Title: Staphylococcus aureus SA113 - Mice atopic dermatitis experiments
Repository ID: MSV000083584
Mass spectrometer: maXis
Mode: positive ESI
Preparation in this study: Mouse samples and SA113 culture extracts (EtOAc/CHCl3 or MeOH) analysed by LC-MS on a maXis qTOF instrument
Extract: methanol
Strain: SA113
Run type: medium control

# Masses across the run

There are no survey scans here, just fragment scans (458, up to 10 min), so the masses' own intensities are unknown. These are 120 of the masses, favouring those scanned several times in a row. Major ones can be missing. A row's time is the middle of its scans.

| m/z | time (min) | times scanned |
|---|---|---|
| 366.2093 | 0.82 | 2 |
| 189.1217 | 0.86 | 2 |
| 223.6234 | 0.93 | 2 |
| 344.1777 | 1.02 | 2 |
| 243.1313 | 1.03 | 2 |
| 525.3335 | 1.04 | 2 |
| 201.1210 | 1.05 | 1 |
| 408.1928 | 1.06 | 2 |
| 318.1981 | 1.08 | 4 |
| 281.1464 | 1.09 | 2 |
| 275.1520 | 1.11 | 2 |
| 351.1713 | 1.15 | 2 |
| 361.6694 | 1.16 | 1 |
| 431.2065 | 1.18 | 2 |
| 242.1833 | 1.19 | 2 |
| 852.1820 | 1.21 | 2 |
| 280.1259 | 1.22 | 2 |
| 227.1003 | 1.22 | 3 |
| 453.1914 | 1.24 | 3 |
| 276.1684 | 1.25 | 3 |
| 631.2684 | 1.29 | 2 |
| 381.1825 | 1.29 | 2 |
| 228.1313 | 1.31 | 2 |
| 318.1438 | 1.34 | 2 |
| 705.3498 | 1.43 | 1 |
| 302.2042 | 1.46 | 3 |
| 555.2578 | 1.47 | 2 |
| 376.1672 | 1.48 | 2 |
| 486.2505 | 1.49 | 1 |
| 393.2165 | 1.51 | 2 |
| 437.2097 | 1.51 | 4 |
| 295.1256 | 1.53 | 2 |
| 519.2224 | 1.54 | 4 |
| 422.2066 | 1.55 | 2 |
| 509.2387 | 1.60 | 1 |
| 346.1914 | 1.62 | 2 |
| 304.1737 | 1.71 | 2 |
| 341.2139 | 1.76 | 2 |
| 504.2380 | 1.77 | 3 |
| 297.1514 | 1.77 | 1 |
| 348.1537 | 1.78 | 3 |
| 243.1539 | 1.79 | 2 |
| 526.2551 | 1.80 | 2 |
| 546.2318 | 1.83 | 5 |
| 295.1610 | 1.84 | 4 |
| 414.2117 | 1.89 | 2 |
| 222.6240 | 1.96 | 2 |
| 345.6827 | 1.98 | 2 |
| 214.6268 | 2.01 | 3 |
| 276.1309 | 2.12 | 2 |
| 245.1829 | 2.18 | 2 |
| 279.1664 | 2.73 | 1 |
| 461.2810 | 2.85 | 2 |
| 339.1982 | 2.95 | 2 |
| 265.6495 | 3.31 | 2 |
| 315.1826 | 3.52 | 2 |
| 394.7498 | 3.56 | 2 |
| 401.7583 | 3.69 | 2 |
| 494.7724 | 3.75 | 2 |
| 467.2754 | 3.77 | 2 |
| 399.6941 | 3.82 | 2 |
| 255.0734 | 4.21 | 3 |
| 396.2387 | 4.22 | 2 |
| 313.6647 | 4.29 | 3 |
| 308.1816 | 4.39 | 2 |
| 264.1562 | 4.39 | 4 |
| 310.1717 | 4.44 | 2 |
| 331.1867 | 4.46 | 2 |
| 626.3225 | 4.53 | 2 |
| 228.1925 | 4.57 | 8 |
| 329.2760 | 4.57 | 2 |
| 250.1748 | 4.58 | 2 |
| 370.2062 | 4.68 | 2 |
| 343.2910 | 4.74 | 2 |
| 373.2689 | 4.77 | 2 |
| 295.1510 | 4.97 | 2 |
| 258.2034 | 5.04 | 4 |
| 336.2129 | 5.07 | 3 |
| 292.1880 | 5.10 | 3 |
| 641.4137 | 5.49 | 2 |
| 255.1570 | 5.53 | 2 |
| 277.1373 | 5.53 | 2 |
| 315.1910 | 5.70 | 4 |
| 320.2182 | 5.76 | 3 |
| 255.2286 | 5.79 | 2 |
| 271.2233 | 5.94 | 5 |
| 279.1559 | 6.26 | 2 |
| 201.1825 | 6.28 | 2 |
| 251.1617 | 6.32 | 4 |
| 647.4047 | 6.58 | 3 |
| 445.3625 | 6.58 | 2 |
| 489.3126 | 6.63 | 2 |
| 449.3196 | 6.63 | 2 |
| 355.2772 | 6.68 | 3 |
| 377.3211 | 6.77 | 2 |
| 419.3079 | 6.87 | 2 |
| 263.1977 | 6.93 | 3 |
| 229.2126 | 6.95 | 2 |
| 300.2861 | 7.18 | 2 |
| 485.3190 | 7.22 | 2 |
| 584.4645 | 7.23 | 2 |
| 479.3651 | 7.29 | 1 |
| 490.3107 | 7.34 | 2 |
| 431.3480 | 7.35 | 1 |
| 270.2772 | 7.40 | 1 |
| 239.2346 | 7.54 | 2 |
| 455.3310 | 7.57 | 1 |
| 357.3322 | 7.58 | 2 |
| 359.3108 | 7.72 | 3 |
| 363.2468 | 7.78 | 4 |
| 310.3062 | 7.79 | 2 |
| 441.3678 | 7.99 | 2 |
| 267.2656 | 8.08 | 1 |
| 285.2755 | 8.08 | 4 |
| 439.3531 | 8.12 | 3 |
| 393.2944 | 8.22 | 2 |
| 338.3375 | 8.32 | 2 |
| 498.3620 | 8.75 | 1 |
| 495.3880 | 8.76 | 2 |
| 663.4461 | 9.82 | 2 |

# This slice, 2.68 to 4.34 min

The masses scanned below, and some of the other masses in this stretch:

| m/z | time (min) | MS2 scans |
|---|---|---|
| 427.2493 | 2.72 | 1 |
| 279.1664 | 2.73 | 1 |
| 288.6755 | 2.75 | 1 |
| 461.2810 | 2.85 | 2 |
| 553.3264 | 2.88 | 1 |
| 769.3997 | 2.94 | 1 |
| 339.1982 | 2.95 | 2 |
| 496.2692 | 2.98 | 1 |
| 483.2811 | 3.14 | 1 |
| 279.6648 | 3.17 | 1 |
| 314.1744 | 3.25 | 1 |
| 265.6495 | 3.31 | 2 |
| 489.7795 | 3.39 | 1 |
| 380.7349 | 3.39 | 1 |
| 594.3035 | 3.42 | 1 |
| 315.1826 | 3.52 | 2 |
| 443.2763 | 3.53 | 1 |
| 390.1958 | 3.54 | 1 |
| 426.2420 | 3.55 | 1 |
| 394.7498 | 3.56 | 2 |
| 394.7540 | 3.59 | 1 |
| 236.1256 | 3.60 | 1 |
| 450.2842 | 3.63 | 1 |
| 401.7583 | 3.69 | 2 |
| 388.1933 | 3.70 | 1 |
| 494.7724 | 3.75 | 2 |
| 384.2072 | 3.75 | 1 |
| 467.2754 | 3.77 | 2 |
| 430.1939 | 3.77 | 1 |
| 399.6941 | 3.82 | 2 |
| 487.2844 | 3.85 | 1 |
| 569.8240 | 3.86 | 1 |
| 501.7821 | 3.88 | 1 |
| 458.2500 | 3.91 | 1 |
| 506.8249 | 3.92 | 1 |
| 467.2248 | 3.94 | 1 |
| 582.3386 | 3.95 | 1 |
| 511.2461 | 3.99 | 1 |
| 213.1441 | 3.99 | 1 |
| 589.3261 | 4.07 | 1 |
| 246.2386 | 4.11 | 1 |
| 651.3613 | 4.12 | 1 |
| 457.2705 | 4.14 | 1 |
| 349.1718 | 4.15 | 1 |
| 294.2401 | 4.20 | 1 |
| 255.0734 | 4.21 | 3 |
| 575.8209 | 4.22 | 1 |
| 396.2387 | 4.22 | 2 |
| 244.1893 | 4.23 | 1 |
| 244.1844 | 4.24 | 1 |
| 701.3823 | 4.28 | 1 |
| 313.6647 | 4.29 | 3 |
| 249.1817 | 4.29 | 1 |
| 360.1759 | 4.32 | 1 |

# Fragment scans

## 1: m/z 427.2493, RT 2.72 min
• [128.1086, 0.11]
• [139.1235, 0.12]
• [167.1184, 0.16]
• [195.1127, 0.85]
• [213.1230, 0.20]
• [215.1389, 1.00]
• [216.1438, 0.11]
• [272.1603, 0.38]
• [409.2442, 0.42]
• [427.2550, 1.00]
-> Ion C20H35N4O6+, likely [M+H]+ of C20H34N4O6; structure open.
Peaks:
- 128.1086: C7H14NO+
- 139.1235: C8H15N2+
- 167.1184: C9H15N2O+
- 195.1127: C10H15N2O2+
- 213.1230: C10H17N2O3+
- 215.1389: C10H19N2O3+
- 272.1603: C12H22N3O4+
- 409.2442: C20H33N4O5+
- 427.2550: C20H35N4O6+ (precursor)

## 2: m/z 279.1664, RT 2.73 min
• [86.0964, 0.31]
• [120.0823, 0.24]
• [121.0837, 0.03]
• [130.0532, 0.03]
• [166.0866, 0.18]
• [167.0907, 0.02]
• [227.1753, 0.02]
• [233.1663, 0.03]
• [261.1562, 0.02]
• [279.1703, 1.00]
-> Likely H-Leu-Phe-OH, CC(C)CC(N)C(=O)NC(Cc1ccccc1)C(=O)O or a close isomer (C15H22N2O3, [M+H]+). Class: Carboxylic acids and derivatives.
Peaks:
- 86.0964: C5H12N+
- 120.0823: C8H10N+
- 166.0866: C9H12NO2+
- 233.1663: C14H21N2O+
- 279.1703: C15H23N2O3+ (precursor)
Structure candidates for C15H22N2O3 [M+H]+, most likely first:
- H-Leu-Phe-OH, CC(C)CC(N)C(=O)NC(Cc1ccccc1)C(=O)O 50%
- H-Ile-Phe, CCC(C)C(N)C(=O)NC(Cc1ccccc1)C(=O)O 6%
- none of these 44%

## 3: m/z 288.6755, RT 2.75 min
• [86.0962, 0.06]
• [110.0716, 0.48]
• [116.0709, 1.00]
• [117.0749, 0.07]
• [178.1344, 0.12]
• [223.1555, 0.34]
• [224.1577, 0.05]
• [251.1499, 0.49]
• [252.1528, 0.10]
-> Small ions: 86.0962 C5H12N+.

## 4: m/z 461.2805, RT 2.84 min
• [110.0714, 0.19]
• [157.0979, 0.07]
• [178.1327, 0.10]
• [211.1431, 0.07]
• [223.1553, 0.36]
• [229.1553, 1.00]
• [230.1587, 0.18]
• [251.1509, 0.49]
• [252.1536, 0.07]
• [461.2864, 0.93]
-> Ranked ion formulas (unconfirmed): C26H41N2O3S+, score 0.14.

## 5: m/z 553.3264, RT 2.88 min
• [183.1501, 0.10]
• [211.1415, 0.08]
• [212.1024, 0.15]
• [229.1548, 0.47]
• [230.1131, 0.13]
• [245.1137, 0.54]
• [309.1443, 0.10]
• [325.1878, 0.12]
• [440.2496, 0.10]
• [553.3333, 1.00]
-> Ion C26H45N6O7+, likely [M+H]+ of C26H44N6O7; structure open.
Peaks:
- 183.1501: C10H19N2O+
- 211.1415: C6H19N4O4+
- 212.1024: C9H14N3O3+
- 229.1548: C11H21N2O3+
- 230.1131: C9H16N3O4+
- 325.1878: C15H25N4O4+
- 440.2496: C20H34N5O6+
- 553.3333: C26H45N6O7+ (precursor)

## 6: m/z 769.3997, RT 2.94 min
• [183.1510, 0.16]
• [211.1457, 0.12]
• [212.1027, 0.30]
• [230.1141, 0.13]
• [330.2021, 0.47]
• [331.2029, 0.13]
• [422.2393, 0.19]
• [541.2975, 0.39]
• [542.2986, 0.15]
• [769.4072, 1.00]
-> Ion C34H57N8O12+, likely [M+H]+ of C34H56N8O12; structure open.
Peaks:
- 183.1510: C10H19N2O+
- 211.1457: C11H19N2O2+
- 212.1027: C9H14N3O3+
- 769.4072: C34H57N8O12+ (precursor)

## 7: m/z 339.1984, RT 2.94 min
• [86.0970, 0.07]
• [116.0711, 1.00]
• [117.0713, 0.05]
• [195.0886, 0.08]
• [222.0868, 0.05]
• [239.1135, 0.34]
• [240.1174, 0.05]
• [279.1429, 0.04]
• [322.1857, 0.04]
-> Best ion formula, uncertain: C16H27N4O4+.
Peaks:
- 86.0970: C5H12N+
- 116.0711: C5H10NO2+
- 117.0713: C9H9+
- 195.0886: C8H11N4O2+
- 222.0868: C10H12N3O3+
- 239.1135: C10H15N4O3+
- 279.1429: C13H19N4O3+

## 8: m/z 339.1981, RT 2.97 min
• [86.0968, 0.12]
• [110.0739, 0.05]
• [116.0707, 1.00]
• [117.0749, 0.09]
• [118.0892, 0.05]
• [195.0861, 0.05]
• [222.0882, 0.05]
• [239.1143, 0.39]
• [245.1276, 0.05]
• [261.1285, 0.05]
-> Best ion formula, uncertain: C16H27N4O4+.
Peaks:
- 86.0968: C5H12N+
- 116.0707: C5H10NO2+
- 222.0882: C10H12N3O3+
- 239.1143: C10H15N4O3+

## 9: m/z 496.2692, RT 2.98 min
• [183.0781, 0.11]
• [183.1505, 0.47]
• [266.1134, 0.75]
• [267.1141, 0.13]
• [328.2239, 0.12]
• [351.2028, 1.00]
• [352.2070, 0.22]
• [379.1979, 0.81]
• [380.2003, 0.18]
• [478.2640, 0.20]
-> Ion C23H38N5O7+, likely [M+H]+ of C23H37N5O7; structure open. Class: Polypeptides.
Peaks:
- 183.0781: C8H11N2O3+
- 183.1505: C10H19N2O+
- 266.1134: C12H16N3O4+
- 328.2239: C16H30N3O4+
- 351.2028: C17H27N4O4+
- 379.1979: C18H27N4O5+
- 478.2640: C23H36N5O6+
Structure candidates for C23H37N5O7 [M+H]+, most likely first:
- CCC(C)C(NC(=O)C1CCCN1C(=O)CNC(=O)C1CCC(=O)N1)C(=O)NC(C(=O)O)C(C)C (in silico) 15%
- CC(C)CC(NC(=O)C1CCCN1C(=O)CNC(=O)C1CCC(=O)N1)C(=O)NC(C(=O)O)C(C)C (in silico) 4%
- none of these 81%

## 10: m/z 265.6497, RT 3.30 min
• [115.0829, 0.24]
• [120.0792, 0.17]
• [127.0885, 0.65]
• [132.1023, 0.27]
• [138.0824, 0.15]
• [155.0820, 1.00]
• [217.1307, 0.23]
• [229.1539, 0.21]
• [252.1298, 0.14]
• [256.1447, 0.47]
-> Unassigned.

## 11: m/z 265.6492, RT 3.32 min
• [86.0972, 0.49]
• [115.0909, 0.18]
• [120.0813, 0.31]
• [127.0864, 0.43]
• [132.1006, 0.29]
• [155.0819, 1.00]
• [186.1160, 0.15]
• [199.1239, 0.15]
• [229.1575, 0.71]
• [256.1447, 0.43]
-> No annotation.

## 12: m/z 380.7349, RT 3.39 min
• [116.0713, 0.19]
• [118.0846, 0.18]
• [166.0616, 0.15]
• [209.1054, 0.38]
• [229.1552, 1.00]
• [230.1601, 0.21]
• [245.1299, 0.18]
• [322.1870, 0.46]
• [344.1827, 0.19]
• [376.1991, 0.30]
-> Small ions: 116.0713 C5H10NO2+.

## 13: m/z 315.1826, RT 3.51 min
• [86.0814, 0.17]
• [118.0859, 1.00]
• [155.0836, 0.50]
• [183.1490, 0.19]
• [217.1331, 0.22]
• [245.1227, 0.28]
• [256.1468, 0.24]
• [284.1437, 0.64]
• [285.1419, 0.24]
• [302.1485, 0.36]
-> Mass differences fit CH5N to 284.1437. Small ions: 118.0859 C5H12NO2+.

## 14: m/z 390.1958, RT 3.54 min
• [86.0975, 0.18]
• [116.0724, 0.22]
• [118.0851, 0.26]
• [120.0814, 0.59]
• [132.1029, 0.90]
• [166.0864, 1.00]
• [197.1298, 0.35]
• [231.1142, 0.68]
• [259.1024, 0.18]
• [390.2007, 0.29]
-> Small ions: 120.0814 C8H10N+, 118.0851 C5H12NO2+, 116.0724 C5H10NO2+, 86.0975 C5H12N+.

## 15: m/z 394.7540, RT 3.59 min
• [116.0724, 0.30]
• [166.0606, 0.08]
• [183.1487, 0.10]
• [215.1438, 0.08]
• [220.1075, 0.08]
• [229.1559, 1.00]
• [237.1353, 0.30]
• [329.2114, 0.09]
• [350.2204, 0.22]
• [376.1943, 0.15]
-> Small ions: 116.0724 C5H10NO2+.

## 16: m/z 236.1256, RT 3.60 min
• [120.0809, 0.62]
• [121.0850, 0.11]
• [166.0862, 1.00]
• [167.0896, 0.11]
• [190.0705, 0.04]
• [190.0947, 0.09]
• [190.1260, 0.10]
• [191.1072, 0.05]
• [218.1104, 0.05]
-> Tentatively Phe-C4:0, CCCC(=O)NC(Cc1ccccc1)C(=O)O (C13H17NO3, [M+H]+). Class: Carboxylic acids and derivatives.
Peaks:
- 120.0809: C8H10N+
- 166.0862: C9H12NO2+
- 191.1072: C12H15O2+
Structure candidates for C13H17NO3 [M+H]+, most likely first:
- Phe-C4:0, CCCC(=O)NC(Cc1ccccc1)C(=O)O 52%
- 2-(2-methylpropanoylamino)-3-phenylpropanoic acid, CC(C)C(=O)NC(Cc1ccccc1)C(=O)O 18%
- none of these 30%

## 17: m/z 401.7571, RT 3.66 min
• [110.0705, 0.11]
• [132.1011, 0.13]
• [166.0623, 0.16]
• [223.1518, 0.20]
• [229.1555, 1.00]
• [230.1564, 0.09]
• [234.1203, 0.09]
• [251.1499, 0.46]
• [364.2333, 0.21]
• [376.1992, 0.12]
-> Not annotated.

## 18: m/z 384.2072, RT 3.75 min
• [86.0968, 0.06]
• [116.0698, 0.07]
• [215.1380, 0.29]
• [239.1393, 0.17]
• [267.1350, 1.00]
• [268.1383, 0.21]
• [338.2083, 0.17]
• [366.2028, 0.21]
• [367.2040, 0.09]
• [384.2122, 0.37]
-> Ion C18H30N3O6+, likely [M+H]+ of C18H29N3O6; structure open.
Peaks:
- 86.0968: C5H12N+
- 116.0698: C5H10NO2+
- 215.1380: C10H19N2O3+
- 239.1393: C12H19N2O3+
- 267.1350: C13H19N2O4+
- 338.2083: C17H28N3O4+
- 366.2028: C18H28N3O5+
- 384.2122: C18H30N3O6+ (precursor)

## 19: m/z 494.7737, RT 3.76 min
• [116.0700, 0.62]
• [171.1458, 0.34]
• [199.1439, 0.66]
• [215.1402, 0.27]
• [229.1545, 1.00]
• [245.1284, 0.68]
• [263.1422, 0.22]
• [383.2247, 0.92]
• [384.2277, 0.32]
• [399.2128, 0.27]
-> Small ions: 116.0700 C5H10NO2+.

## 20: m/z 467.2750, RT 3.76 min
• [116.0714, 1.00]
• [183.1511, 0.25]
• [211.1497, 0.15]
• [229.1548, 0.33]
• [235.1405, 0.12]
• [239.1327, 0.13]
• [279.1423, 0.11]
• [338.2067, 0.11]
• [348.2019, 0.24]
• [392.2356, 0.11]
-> Small ions: 116.0714 C5H10NO2+.

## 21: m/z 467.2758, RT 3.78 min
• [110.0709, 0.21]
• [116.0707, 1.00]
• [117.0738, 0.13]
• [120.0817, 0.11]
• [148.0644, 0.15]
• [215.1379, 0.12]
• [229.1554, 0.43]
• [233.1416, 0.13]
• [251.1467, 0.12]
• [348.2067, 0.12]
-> Small ions: 120.0817 C8H10N+, 116.0707 C5H10NO2+.

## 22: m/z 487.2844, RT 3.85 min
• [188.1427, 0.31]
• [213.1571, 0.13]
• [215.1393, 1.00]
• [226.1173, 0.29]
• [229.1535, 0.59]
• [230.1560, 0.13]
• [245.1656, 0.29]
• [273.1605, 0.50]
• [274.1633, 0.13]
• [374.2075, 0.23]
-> Best ion formula, uncertain: C26H39N4O5+.
Peaks:
- 188.1427: C13H18N+
- 215.1393: C10H19N2O3+
- 226.1173: C10H16N3O3+
- 229.1535: C11H21N2O3+
- 245.1656: C15H21N2O+
- 273.1605: C16H21N2O2+
- 374.2075: C20H28N3O4+

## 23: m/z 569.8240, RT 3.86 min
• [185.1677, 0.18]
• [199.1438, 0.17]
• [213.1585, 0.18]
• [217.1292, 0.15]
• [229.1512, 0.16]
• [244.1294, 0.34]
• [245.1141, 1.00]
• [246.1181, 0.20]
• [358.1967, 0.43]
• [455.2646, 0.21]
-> Unknown.

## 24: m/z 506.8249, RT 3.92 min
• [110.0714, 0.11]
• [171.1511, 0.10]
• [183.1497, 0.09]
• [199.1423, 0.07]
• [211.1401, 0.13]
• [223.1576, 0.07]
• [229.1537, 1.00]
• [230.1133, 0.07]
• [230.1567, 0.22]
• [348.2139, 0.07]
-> Small ions: 171.1511 C9H19N2O+.

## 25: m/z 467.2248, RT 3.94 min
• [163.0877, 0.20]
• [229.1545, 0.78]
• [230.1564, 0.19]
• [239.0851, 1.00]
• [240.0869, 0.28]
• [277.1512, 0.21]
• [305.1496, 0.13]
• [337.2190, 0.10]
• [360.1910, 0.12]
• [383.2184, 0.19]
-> Ranked ion formulas (unconfirmed): C25H31N4O5+, score 0.15.

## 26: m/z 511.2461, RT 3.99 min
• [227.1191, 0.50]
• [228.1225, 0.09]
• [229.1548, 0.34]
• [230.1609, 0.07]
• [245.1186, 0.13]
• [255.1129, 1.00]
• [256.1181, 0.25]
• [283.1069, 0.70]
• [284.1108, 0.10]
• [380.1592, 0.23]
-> Ion C27H35N4O6+, likely [M+H]+ of C27H34N4O6; structure open.
Peaks:
- 227.1191: C14H15N2O+
- 229.1548: C11H21N2O3+
- 245.1186: C15H17O3+
- 255.1129: C15H15N2O2+
- 380.1592: C21H22N3O4+

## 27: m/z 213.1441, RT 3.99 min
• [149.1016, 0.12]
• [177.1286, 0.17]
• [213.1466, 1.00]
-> Ion formula C10H22NaO3+; adduct and structure open. Another ion of the same compound would help confirm this.

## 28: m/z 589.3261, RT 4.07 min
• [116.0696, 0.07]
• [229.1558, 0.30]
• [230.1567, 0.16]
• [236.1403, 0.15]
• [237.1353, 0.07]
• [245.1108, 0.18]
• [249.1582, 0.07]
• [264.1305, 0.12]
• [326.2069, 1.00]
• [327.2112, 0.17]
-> Ion C29H45N6O7+, likely [M+H]+ of C29H44N6O7; structure open.
Peaks:
- 229.1558: C11H21N2O3+
- 230.1567: C15H20NO+
- 236.1403: C12H18N3O2+
- 245.1108: C5H17N4O7+
- 264.1305: C8H18N5O5+

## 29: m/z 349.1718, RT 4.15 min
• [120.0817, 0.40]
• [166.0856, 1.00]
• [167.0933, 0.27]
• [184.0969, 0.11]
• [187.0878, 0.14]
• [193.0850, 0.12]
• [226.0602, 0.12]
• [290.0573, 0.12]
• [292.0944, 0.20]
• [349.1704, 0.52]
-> Small ions: 120.0817 C8H10N+.

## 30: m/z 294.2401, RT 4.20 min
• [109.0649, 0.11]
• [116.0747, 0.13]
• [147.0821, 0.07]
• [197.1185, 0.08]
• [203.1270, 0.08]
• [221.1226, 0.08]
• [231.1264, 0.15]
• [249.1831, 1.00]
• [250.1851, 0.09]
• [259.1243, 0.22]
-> Mass differences fit C2H7N to 249.1831. Ranked ion formulas (unconfirmed): C18H32NO2+, score 0.18.

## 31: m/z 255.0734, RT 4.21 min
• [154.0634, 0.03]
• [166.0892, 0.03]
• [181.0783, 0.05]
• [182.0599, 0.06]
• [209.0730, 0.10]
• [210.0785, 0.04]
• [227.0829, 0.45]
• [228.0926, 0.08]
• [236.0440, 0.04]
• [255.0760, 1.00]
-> Ion C14H11N2O3+, likely [M+H]+ of C14H10N2O3; structure open.
Peaks:
- 181.0783: C12H9N2+
- 182.0599: C12H8NO+
- 209.0730: C13H9N2O+
- 227.0829: C13H11N2O2+
- 255.0760: C14H11N2O3+ (precursor)
Structure candidates for C14H10N2O3 [M+H]+, most likely first:
- 9H-Pyrido(3,4-b)indole-3-carboxylic acid, 1-acetyl-, CC(=O)c1nc(C(=O)O)cc2c1[nH]c1ccccc12 15%
- O=C(O)c1cc2c([nH]c3ccccc32)c(C=CO)n1 (in silico) 10%
- none of these 75%

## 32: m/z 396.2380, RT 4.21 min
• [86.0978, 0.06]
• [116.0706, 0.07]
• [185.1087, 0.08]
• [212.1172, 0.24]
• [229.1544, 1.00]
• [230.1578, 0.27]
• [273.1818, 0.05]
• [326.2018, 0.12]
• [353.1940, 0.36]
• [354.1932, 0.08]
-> Small ions: 116.0706 C5H10NO2+, 86.0978 C5H12N+.

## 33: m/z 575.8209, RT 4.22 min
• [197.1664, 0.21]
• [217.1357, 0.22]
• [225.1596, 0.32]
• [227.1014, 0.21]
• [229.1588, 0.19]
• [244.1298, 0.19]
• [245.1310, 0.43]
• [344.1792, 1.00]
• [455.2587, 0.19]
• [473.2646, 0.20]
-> Not annotated.

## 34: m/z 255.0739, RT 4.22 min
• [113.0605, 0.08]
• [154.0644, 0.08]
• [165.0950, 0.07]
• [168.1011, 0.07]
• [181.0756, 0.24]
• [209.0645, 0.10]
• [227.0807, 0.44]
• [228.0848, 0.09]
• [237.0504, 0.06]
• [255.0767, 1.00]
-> Ion C14H11N2O3+, likely [M+H]+ of C14H10N2O3; structure open. This scan alone may not settle the call.
Peaks:
- 154.0644: C11H8N+
- 181.0756: C12H9N2+
- 227.0807: C13H11N2O2+
- 255.0767: C14H11N2O3+ (precursor)
Structure candidates for C14H10N2O3 [M+H]+, most likely first:
- 9H-Pyrido(3,4-b)indole-3-carboxylic acid, 1-acetyl-, CC(=O)c1nc(C(=O)O)cc2c1[nH]c1ccccc12 13%
- O=C(O)c1cc2c([nH]c3ccccc32)c(C=CO)n1 (in silico) 9%
- none of these 78%

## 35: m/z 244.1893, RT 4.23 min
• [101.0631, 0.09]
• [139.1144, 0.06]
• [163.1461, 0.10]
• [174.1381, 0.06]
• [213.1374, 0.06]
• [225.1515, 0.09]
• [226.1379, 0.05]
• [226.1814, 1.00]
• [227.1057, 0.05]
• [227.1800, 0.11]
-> Best ion formula, uncertain: C13H26NO3+. This scan alone may not settle the call.
Peaks:
- 226.1814: C13H24NO2+

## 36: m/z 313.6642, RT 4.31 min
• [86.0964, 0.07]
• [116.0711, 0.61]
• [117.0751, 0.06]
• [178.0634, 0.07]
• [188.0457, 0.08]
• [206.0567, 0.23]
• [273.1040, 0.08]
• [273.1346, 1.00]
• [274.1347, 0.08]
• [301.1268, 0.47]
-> Small ions: 86.0964 C5H12N+.

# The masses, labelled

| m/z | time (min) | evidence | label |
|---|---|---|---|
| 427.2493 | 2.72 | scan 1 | probably C20H34N4O6 [M+H]+ |
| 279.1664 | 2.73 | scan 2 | likely H-Leu-Phe-OH or an isomer, C15H22N2O3 [M+H]+ |
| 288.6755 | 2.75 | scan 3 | unlabelled |
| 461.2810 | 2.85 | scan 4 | unlabelled |
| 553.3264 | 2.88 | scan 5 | probably C26H44N6O7 [M+H]+ |
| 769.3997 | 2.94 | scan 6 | probably C34H56N8O12 [M+H]+ |
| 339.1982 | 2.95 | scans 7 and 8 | tentatively C16H27N4O4+ |
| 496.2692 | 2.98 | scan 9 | probably C23H37N5O7 [M+H]+ |
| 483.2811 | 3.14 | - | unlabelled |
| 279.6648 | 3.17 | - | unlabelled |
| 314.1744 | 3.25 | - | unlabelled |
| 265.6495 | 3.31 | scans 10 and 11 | unlabelled |
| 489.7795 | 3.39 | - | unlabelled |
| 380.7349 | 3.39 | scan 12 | unlabelled |
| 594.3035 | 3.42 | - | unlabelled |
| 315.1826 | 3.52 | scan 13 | unlabelled |
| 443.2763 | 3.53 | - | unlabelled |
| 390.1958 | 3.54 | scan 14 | unlabelled |
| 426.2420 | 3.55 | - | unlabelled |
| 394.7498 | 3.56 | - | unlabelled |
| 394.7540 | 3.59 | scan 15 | unlabelled |
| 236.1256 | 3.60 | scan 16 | tentatively Phe-C4:0, C13H17NO3 [M+H]+ |
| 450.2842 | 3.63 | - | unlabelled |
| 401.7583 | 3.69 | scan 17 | unlabelled |
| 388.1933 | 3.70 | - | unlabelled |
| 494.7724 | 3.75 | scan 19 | unlabelled |
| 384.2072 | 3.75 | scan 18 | probably C18H29N3O6 [M+H]+ |
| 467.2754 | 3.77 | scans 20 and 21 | unlabelled |
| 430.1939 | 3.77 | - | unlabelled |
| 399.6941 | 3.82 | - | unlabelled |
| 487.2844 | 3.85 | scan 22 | tentatively C26H39N4O5+ |
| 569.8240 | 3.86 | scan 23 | unlabelled |
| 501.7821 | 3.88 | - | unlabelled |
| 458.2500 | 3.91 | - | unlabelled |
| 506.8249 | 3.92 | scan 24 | unlabelled |
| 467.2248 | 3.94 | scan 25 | unlabelled |
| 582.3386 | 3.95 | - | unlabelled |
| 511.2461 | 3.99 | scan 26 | probably C27H34N4O6 [M+H]+ |
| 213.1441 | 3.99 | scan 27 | probably C10H22NaO3+ |
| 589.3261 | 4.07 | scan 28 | probably C29H44N6O7 [M+H]+ |
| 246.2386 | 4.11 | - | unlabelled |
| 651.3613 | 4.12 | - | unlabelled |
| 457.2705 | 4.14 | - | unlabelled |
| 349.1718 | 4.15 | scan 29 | unlabelled |
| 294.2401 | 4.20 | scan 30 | unlabelled |
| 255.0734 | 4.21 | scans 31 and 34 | probably C14H10N2O3 [M+H]+ |
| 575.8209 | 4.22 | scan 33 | unlabelled |
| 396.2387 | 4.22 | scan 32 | unlabelled |
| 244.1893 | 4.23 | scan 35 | tentatively C13H26NO3+ |
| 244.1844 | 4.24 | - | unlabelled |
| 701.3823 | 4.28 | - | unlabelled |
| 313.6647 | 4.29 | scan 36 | unlabelled |
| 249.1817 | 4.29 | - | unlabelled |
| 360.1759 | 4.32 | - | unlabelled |